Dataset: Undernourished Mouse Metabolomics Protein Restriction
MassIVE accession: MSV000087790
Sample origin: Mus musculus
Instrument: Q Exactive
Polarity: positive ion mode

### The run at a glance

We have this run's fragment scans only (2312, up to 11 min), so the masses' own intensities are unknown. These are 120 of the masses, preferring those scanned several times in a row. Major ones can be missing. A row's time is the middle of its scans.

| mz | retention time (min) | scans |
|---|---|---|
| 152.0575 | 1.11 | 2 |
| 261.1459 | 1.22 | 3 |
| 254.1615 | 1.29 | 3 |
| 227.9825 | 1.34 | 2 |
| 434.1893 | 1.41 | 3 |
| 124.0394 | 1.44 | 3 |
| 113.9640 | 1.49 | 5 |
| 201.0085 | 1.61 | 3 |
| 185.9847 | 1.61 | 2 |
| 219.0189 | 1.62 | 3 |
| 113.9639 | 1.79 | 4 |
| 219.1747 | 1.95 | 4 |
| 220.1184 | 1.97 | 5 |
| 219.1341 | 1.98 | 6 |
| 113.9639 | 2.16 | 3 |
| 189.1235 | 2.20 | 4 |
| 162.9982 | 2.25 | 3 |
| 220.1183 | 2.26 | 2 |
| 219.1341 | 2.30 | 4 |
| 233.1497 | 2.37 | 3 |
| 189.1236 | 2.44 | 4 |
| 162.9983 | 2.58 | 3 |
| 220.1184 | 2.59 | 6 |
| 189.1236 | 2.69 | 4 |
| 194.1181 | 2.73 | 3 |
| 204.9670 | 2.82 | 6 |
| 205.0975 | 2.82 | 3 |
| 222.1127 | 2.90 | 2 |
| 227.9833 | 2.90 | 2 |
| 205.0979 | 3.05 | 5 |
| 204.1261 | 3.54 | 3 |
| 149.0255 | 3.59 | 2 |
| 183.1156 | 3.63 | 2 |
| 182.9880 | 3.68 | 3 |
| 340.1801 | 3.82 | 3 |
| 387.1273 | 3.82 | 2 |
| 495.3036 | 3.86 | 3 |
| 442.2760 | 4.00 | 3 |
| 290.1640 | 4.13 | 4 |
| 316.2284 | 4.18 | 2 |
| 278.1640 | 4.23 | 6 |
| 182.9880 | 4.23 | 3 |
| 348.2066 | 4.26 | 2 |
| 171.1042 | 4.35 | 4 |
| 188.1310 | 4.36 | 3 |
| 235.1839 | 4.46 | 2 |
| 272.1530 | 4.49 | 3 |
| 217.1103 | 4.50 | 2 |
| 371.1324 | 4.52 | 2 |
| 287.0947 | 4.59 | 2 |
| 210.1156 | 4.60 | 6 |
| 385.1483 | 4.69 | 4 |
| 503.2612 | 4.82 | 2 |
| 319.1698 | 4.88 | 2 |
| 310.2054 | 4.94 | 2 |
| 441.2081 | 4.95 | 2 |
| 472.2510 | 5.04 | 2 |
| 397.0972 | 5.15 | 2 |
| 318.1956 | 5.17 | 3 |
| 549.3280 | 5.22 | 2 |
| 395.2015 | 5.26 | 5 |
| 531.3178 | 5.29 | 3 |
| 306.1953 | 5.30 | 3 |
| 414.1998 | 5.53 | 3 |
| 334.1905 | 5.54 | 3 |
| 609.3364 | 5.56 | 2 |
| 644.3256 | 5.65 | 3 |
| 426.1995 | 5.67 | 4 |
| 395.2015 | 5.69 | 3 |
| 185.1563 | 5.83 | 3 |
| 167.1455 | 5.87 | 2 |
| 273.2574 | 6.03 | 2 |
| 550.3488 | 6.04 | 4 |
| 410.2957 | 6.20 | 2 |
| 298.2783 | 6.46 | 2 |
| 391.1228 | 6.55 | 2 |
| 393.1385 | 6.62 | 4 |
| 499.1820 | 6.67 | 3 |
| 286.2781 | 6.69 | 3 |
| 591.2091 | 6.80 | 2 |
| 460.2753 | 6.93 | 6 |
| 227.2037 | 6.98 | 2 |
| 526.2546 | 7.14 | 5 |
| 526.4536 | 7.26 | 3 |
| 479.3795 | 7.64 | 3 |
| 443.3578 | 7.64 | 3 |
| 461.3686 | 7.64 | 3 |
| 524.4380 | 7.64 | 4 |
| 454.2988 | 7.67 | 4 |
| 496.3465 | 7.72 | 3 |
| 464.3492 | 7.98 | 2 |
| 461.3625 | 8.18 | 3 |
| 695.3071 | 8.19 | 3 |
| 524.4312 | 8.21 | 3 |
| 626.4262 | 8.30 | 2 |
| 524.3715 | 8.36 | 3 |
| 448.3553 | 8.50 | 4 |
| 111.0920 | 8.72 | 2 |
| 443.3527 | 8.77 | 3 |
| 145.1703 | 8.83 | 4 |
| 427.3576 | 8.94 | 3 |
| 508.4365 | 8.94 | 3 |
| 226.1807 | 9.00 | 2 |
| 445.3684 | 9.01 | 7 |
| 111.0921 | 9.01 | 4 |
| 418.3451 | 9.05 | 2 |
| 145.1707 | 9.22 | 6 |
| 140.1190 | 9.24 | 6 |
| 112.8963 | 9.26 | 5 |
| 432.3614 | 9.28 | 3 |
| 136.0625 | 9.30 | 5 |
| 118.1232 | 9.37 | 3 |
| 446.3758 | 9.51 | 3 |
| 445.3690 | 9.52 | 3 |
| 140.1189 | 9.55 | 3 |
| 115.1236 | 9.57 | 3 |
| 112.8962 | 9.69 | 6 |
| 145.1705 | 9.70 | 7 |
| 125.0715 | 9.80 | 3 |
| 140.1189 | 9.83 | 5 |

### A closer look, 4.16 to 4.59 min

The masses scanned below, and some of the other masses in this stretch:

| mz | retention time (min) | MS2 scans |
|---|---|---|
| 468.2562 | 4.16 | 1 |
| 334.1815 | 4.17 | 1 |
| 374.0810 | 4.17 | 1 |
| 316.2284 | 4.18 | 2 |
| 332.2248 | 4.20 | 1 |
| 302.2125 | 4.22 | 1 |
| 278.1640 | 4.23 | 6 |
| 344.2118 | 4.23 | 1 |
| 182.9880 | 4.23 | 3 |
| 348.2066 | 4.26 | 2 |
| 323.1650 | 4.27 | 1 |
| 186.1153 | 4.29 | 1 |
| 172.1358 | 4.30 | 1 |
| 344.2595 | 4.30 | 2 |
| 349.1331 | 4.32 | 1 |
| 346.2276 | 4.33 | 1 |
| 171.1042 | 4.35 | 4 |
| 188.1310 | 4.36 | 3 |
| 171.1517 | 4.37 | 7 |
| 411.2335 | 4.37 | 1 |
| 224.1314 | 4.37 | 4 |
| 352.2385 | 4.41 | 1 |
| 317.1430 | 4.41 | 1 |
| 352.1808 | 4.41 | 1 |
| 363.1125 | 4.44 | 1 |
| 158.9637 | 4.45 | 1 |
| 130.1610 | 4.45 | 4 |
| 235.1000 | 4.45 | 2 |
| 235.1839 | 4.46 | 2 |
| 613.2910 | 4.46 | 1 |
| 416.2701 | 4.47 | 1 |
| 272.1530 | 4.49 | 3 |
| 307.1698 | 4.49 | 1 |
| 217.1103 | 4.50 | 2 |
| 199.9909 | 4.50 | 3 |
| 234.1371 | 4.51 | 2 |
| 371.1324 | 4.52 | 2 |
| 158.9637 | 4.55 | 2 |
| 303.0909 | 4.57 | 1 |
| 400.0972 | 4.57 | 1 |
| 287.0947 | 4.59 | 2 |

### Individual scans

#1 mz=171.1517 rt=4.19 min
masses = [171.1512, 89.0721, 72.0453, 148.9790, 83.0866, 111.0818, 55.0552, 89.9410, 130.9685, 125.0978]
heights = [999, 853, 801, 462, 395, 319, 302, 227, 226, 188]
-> Likely formula C9H18N2O ([M+H]+, ion C9H19N2O+). A better scan would help confirm this.
Chance of each structure for C9H18N2O [M+H]+:
  3-Cyclohexyl-1,1-dimethylurea, CN(C)C(=O)NC1CCCCC1, p=45%
  none of these, p=55%
Annotated peaks:
  m/z 171.1512 C9H19N2O+ precursor
  m/z 125.0978 C8H13O+ (CH6N2 lost)
  m/z 111.0818 C7H11O+ (C2H8N2 lost)
  m/z 89.0721 C3H9N2O+ (C6H10 lost)
  m/z 83.0866 C6H11+ (C3H8N2O lost)
  m/z 72.0453 C3H6NO+ (C6H13N lost)
  m/z 55.0552 C4H7+

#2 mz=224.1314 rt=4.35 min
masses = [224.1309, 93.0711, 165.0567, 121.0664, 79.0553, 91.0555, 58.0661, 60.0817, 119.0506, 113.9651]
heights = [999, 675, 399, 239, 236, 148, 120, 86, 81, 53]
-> Tentative composition C12H18NO3+. A better scan would help confirm this.
Annotated peaks:
  m/z 224.1309 C12H18NO3+ precursor
  m/z 165.0567 C9H9O3+ (C3H9N lost)
  m/z 121.0664 C8H9O+
  m/z 119.0506 C8H7O+
  m/z 93.0711 C7H9+
  m/z 91.0555 C7H7+
  m/z 79.0553 C6H7+
  m/z 60.0817 C3H10N+
  m/z 58.0661 C3H8N+

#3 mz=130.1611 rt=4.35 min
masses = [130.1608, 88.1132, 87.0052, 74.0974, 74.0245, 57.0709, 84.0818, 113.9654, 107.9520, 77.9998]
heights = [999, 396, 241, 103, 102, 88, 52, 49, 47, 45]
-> Precursor loses C3H6 to 88.1132, C4H8 to 74.0974. Small ions: 88.1132 C5H14N+, 74.0974 C4H12N+, 57.0709 C4H9+.

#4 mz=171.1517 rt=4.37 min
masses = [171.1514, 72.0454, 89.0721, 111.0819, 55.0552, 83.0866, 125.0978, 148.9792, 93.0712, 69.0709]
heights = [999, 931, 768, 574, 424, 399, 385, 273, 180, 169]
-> Ranked ion formulas (unconfirmed): C9H19N2O+, score 0.26. Small ions: 89.0721 C3H9N2O+, 83.0866 C6H11+, 72.0454 C3H6NO+, 69.0709 C5H9+, 55.0552 C4H7+.

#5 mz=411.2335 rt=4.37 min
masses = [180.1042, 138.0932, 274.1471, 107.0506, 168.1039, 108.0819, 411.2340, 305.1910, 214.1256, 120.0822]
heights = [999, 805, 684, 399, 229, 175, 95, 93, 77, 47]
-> Likely formula C24H30N2O4 ([M+H]+, ion C24H31N2O4+). A better scan would help confirm this.
Annotated peaks:
  m/z 305.1910 C22H25O+
  m/z 180.1042 C10H14NO2+
  m/z 168.1039 C9H14NO2+
  m/z 138.0932 C8H12NO+
  m/z 120.0822 C8H10N+
  m/z 108.0819 C7H10N+
  m/z 107.0506 C7H7O+

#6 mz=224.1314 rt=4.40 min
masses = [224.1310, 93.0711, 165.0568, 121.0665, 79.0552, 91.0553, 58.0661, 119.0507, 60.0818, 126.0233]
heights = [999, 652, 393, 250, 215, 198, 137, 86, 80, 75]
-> Tentative composition C12H18NO3+. A better scan would help confirm this.
Annotated peaks:
  m/z 224.1310 C12H18NO3+ precursor
  m/z 165.0568 C9H9O3+ (C3H9N lost)
  m/z 121.0665 C8H9O+
  m/z 119.0507 C8H7O+
  m/z 93.0711 C7H9+
  m/z 91.0553 C7H7+
  m/z 79.0552 C6H7+
  m/z 60.0818 C3H10N+
  m/z 58.0661 C3H8N+

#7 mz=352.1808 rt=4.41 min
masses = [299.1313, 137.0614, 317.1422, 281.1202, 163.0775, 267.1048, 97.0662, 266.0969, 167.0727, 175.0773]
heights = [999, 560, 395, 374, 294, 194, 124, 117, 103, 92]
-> Ranked ion formulas (unconfirmed): C15H30NO6S+, score 0.17. Precursor loses H2O + NH3 to 317.1422.

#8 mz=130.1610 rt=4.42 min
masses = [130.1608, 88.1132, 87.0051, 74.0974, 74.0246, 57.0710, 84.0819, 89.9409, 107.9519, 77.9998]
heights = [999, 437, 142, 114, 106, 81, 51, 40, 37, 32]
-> Ion formula C8H20N+; adduct and structure open. Likely class: Organonitrogen compounds. A better scan would help confirm this.
Annotated peaks:
  m/z 130.1608 C8H20N+ precursor
  m/z 88.1132 C5H14N+ (C3H6 lost)
  m/z 74.0974 C4H12N+ (C4H8 lost)
  m/z 57.0710 C4H9+ (C4H11N lost)

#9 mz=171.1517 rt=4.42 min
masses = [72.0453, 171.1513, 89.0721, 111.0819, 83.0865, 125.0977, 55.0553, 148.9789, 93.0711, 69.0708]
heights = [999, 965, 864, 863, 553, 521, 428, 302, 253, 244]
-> Small ions: 89.0721 C3H9N2O+, 83.0865 C6H11+, 72.0453 C3H6NO+, 69.0708 C5H9+, 55.0553 C4H7+.

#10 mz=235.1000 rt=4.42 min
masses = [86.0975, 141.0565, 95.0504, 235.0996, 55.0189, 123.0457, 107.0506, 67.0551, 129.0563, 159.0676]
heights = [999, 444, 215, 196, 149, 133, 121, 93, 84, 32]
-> Small ions: 67.0551 C5H7+, 55.0189 C3H3O+.

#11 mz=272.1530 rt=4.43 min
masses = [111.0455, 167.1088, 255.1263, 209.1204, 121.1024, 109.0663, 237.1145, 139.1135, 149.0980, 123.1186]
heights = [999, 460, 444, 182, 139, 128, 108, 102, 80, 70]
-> Tentative composition C13H22NO5+. A better scan would help confirm this.
Annotated peaks:
  m/z 237.1145 C13H17O4+ (H2O + NH3 lost)
  m/z 167.1088 C10H15O2+
  m/z 149.0980 C10H13O+
  m/z 139.1135 C9H15O+
  m/z 123.1186 C9H15+
  m/z 121.1024 C9H13+
  m/z 111.0455 C6H7O2+
  m/z 109.0663 C7H9O+

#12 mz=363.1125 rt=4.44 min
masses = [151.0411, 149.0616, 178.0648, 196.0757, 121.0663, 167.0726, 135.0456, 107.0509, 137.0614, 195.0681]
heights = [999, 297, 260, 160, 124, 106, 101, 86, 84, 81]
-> Likely formula C18H18O8 ([M+H]+, ion C18H19O8+).
Chance of each structure for C18H18O8 [M+H]+:
  COc1cc(C(=O)C(CO)Oc2ccc(C(=O)O)cc2OC)ccc1O (in silico), p=18%
  none of these, p=82%
Annotated peaks:
  m/z 151.0411 C8H7O3+
  m/z 149.0616 C9H9O2+
  m/z 137.0614 C8H9O2+
  m/z 135.0456 C8H7O2+
  m/z 121.0663 C8H9O+
  m/z 107.0509 C7H7O+

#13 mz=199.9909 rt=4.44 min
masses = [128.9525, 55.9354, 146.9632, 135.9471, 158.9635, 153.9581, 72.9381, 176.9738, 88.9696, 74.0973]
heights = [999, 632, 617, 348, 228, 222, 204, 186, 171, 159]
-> Reads as inorganic or metal-containing ion.

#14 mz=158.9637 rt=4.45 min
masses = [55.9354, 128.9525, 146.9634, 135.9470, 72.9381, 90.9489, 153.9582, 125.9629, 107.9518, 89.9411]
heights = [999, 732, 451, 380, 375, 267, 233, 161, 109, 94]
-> Reads as salt cluster ion.

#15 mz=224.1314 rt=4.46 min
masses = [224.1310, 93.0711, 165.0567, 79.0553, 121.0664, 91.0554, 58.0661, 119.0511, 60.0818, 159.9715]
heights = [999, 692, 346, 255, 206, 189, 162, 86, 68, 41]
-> Tentative composition C12H18NO3+. A better scan would help confirm this.
Chance of each structure for C12H18NO3 [M]+:
  tyrosine betaine, C[N+](C)(C)C(Cc1ccc(O)cc1)C(=O)O, p=8%
  C[N+](C)(C)CC(OC(=O)O)c1ccccc1 (in silico), p=4%
  none of these, p=88%
Annotated peaks:
  m/z 224.1310 C12H18NO3+ precursor
  m/z 165.0567 C9H9O3+ (C3H9N lost)
  m/z 121.0664 C8H9O+
  m/z 119.0511 C8H7O+
  m/z 93.0711 C7H9+
  m/z 91.0554 C7H7+
  m/z 79.0553 C6H7+
  m/z 60.0818 C3H10N+
  m/z 58.0661 C3H8N+

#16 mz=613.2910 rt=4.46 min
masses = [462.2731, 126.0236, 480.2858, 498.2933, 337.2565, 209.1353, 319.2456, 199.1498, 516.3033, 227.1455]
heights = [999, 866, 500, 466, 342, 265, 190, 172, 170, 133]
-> [M+NH4]+ of C26H45NO10S2; a weak lead is 3-Sulfocholyltaurine, CC(CCC(=O)NCCS(=O)(=O)O)C1CCC2C3C(O)CC4CC(OS(=O)(=O)O)CCC4(C)C3CC(O)C12C or something close to it. Likely class: Steroids and steroid derivatives.
Chance of each structure for C26H45NO10S2 [M+NH4]+:
  3-Sulfocholyltaurine, CC(CCC(=O)NCCS(=O)(=O)O)C1CCC2C3C(O)CC4CC(OS(=O)(=O)O)CCC4(C)C3CC(O)C12C, p=26%
  CC(CCC(=O)NCCS(=O)(=O)O)C1CCC2C3C(OS(=O)(=O)O)CC4CC(O)CCC4(C)C3CC(O)C12C, p=16%
  none of these, p=58%
Annotated peaks:
  m/z 516.3033 C26H46NO7S+ (H3NO3S lost)
  m/z 498.2933 C23H48NO6S2+
  m/z 209.1353 C13H21S+
  m/z 126.0236 C2H8NO3S+

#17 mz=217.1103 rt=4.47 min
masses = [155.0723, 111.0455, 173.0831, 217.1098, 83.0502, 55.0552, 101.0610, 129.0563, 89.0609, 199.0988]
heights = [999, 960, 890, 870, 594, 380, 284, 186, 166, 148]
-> Tentative composition C10H17O5+. A better scan would help confirm this.
Chance of each structure for C10H16O5 [M+H]+:
  Lactone G (AA-DEG), O=C1CCCCC(=O)OCCOCCO1, p=39%
  none of these, p=61%
Annotated peaks:
  m/z 217.1098 C10H17O5+ precursor
  m/z 199.0988 C10H15O4+ (H2O lost)
  m/z 155.0723 C8H11O3+ (C2H6O2 lost)
  m/z 129.0563 C6H9O3+ (C4H8O2 lost)
  m/z 111.0455 C6H7O2+
  m/z 101.0610 C5H9O2+
  m/z 89.0609 C4H9O2+
  m/z 83.0502 C5H7O+
  m/z 55.0552 C4H7+

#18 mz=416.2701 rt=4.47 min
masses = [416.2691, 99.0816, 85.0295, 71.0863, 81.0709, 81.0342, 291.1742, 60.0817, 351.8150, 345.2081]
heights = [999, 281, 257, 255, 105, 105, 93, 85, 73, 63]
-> Likely formula C21H37NO7 ([M+H]+, ion C21H38NO7+). A better scan would help confirm this.
Annotated peaks:
  m/z 416.2691 C21H38NO7+ precursor
  m/z 345.2081 C21H29O4+
  m/z 99.0816 C6H11O+
  m/z 85.0295 C4H5O2+
  m/z 81.0709 C6H9+
  m/z 81.0342 C5H5O+
  m/z 71.0863 C5H11+
  m/z 60.0817 C3H10N+

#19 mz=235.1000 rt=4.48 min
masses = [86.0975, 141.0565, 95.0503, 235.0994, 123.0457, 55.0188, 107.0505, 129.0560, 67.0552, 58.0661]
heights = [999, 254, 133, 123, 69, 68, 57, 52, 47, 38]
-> Small ions: 55.0188 C3H3O+.

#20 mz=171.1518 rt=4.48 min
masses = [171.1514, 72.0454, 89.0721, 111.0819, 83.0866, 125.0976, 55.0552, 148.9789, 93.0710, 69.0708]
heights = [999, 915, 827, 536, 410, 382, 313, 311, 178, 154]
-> Small ions: 89.0721 C3H9N2O+, 83.0866 C6H11+, 72.0454 C3H6NO+, 69.0708 C5H9+, 55.0552 C4H7+.

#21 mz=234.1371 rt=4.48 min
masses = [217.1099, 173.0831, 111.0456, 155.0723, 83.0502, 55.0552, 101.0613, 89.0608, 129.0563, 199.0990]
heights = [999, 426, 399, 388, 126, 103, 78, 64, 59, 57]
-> Tentative composition C10H20NO5+. A better scan would help confirm this.

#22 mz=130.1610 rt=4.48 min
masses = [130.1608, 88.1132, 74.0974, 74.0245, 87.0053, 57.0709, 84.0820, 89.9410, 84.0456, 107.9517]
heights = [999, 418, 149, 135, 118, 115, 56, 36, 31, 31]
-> Ion formula C8H20N+; adduct and structure open. Likely class: Organonitrogen compounds. A better scan would help confirm this.
Annotated peaks:
  m/z 130.1608 C8H20N+ precursor
  m/z 88.1132 C5H14N+ (C3H6 lost)
  m/z 74.0974 C4H12N+ (C4H8 lost)
  m/z 57.0709 C4H9+ (C4H11N lost)

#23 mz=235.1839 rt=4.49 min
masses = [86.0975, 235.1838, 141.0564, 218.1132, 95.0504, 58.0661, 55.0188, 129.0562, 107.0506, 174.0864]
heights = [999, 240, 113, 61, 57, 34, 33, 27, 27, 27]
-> Likely formula C14H22N2O ([M+H]+, ion C14H23N2O+). A better scan would help confirm this.
Annotated peaks:
  m/z 95.0504 C6H7O+
  m/z 86.0975 C5H12N+

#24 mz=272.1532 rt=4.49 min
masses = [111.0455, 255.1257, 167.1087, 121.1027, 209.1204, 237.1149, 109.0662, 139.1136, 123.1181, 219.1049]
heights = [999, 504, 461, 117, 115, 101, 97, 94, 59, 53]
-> Tentative composition C13H22NO5+. A better scan would help confirm this.
Annotated peaks:
  m/z 255.1257 C13H19O5+ (NH3 lost)
  m/z 237.1149 C13H17O4+ (H2O + NH3 lost)
  m/z 167.1087 C10H15O2+
  m/z 139.1136 C9H15O+
  m/z 123.1181 C9H15+
  m/z 121.1027 C9H13+
  m/z 111.0455 C6H7O2+
  m/z 109.0662 C7H9O+

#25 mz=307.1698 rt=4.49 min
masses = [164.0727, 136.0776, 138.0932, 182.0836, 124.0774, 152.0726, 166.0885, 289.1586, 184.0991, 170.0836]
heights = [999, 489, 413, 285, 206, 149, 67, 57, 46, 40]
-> Tentative composition C16H23N2O4+. A better scan would help confirm this.
Annotated peaks:
  m/z 164.0727 C9H10NO2+
  m/z 152.0726 C8H10NO2+
  m/z 138.0932 C8H12NO+
  m/z 136.0776 C8H10NO+
  m/z 124.0774 C7H10NO+

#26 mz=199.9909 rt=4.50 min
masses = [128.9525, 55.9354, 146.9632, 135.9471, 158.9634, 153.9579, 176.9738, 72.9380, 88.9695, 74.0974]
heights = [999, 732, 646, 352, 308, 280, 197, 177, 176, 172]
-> Reads as inorganic or metal-containing ion.

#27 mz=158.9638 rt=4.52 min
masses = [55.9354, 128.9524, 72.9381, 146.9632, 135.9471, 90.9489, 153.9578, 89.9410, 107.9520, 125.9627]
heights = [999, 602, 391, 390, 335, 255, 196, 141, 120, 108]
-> Reads as salt cluster ion.

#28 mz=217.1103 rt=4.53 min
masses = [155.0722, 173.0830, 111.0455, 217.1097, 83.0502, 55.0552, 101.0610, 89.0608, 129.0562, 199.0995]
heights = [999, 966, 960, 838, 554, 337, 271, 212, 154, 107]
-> Tentative composition C10H17O5+. A better scan would help confirm this.
Chance of each structure for C10H16O5 [M+H]+:
  Lactone G (AA-DEG), O=C1CCCCC(=O)OCCOCCO1, p=39%
  none of these, p=61%
Annotated peaks:
  m/z 217.1097 C10H17O5+ precursor
  m/z 173.0830 C8H13O4+ (C2H4O lost)
  m/z 155.0722 C8H11O3+ (C2H6O2 lost)
  m/z 129.0562 C6H9O3+ (C4H8O2 lost)
  m/z 111.0455 C6H7O2+
  m/z 101.0610 C5H9O2+
  m/z 89.0608 C4H9O2+
  m/z 83.0502 C5H7O+
  m/z 55.0552 C4H7+

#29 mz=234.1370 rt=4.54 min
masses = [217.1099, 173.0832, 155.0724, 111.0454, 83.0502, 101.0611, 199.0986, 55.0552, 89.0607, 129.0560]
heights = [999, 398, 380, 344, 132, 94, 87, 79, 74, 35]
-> Tentative composition C10H20NO5+. A better scan would help confirm this.

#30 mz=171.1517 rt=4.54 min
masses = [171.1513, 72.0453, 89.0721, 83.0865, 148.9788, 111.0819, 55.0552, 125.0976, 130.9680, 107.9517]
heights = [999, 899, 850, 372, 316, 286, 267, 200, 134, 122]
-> Small ions: 89.0721 C3H9N2O+, 83.0865 C6H11+, 72.0453 C3H6NO+, 55.0552 C4H7+.

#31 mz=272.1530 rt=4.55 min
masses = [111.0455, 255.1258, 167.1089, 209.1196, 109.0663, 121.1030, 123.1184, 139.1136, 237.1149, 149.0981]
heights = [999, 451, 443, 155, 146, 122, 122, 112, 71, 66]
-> Tentative composition C13H22NO5+. A better scan would help confirm this.
Annotated peaks:
  m/z 255.1258 C13H19O5+ (NH3 lost)
  m/z 237.1149 C13H17O4+ (H2O + NH3 lost)
  m/z 209.1196 C12H17O3+ (CH5NO2 lost)
  m/z 149.0981 C10H13O+
  m/z 139.1136 C9H15O+
  m/z 123.1184 C9H15+
  m/z 121.1030 C9H13+
  m/z 111.0455 C6H7O2+
  m/z 109.0663 C7H9O+

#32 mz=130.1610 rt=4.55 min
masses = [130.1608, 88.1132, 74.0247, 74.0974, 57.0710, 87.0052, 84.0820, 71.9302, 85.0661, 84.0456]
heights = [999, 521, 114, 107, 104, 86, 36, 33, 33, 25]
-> Tentative composition C8H20N+. Likely class: Organonitrogen compounds. A better scan would help confirm this.
Annotated peaks:
  m/z 130.1608 C8H20N+ precursor
  m/z 88.1132 C5H14N+ (C3H6 lost)
  m/z 74.0974 C4H12N+ (C4H8 lost)
  m/z 57.0710 C4H9+ (C4H11N lost)

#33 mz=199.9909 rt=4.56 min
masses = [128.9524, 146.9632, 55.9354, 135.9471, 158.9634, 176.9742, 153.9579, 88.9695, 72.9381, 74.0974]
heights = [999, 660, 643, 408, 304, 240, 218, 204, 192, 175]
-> Reads as inorganic or metal-containing ion.

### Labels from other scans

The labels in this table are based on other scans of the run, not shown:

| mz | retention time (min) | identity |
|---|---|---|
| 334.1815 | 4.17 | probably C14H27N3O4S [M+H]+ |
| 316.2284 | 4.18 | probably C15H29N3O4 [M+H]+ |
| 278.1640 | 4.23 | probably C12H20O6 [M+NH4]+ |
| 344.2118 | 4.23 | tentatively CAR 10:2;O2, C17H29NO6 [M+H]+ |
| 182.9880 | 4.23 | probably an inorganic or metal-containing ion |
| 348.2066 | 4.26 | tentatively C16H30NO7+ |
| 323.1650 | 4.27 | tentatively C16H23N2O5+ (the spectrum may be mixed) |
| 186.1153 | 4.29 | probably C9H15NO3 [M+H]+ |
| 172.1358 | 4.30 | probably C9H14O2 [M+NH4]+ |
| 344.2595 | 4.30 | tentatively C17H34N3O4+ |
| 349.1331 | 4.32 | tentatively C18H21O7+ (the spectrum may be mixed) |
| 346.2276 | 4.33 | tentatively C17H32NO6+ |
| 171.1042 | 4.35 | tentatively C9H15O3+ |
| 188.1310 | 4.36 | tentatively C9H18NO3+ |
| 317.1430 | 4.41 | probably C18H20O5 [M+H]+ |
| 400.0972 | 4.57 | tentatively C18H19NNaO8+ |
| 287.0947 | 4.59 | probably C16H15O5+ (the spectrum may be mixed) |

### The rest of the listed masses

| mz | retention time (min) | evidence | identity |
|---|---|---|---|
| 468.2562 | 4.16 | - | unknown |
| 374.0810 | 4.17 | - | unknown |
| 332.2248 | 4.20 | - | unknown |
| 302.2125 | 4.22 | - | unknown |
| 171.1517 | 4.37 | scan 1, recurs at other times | probably C9H18N2O [M+H]+ (perhaps background, or a peak's tail) |
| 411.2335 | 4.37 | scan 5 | probably C24H30N2O4 [M+H]+ |
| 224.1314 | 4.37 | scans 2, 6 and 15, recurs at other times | tentatively C12H18NO3+ (perhaps background, or a peak's tail) |
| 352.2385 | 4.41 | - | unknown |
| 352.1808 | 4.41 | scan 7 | unknown |
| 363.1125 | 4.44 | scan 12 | probably C18H18O8 [M+H]+ |
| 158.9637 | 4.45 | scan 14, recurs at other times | probably a salt cluster ion (perhaps background, or a peak's tail) |
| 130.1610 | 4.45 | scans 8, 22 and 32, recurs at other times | probably C8H20N+ (perhaps background, or a peak's tail) |
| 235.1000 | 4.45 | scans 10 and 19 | unknown |
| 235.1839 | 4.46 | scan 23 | probably C14H22N2O [M+H]+ |
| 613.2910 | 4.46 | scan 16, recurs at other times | tentatively 3-Sulfocholyltaurine or an isomer, C26H45NO10S2 [M+NH4]+ (perhaps background, or a peak's tail) |
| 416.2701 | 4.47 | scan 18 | probably C21H37NO7 [M+H]+ |
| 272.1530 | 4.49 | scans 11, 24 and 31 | tentatively C13H22NO5+ |
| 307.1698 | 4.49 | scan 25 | tentatively C16H23N2O4+ |
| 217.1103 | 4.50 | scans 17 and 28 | tentatively C10H17O5+ |
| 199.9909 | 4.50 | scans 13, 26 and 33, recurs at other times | probably an inorganic or metal-containing ion (perhaps background, or a peak's tail) |
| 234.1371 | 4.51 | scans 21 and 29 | tentatively C10H20NO5+ |
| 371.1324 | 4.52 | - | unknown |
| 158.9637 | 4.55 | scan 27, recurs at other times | probably a salt cluster ion (perhaps background, or a peak's tail) |
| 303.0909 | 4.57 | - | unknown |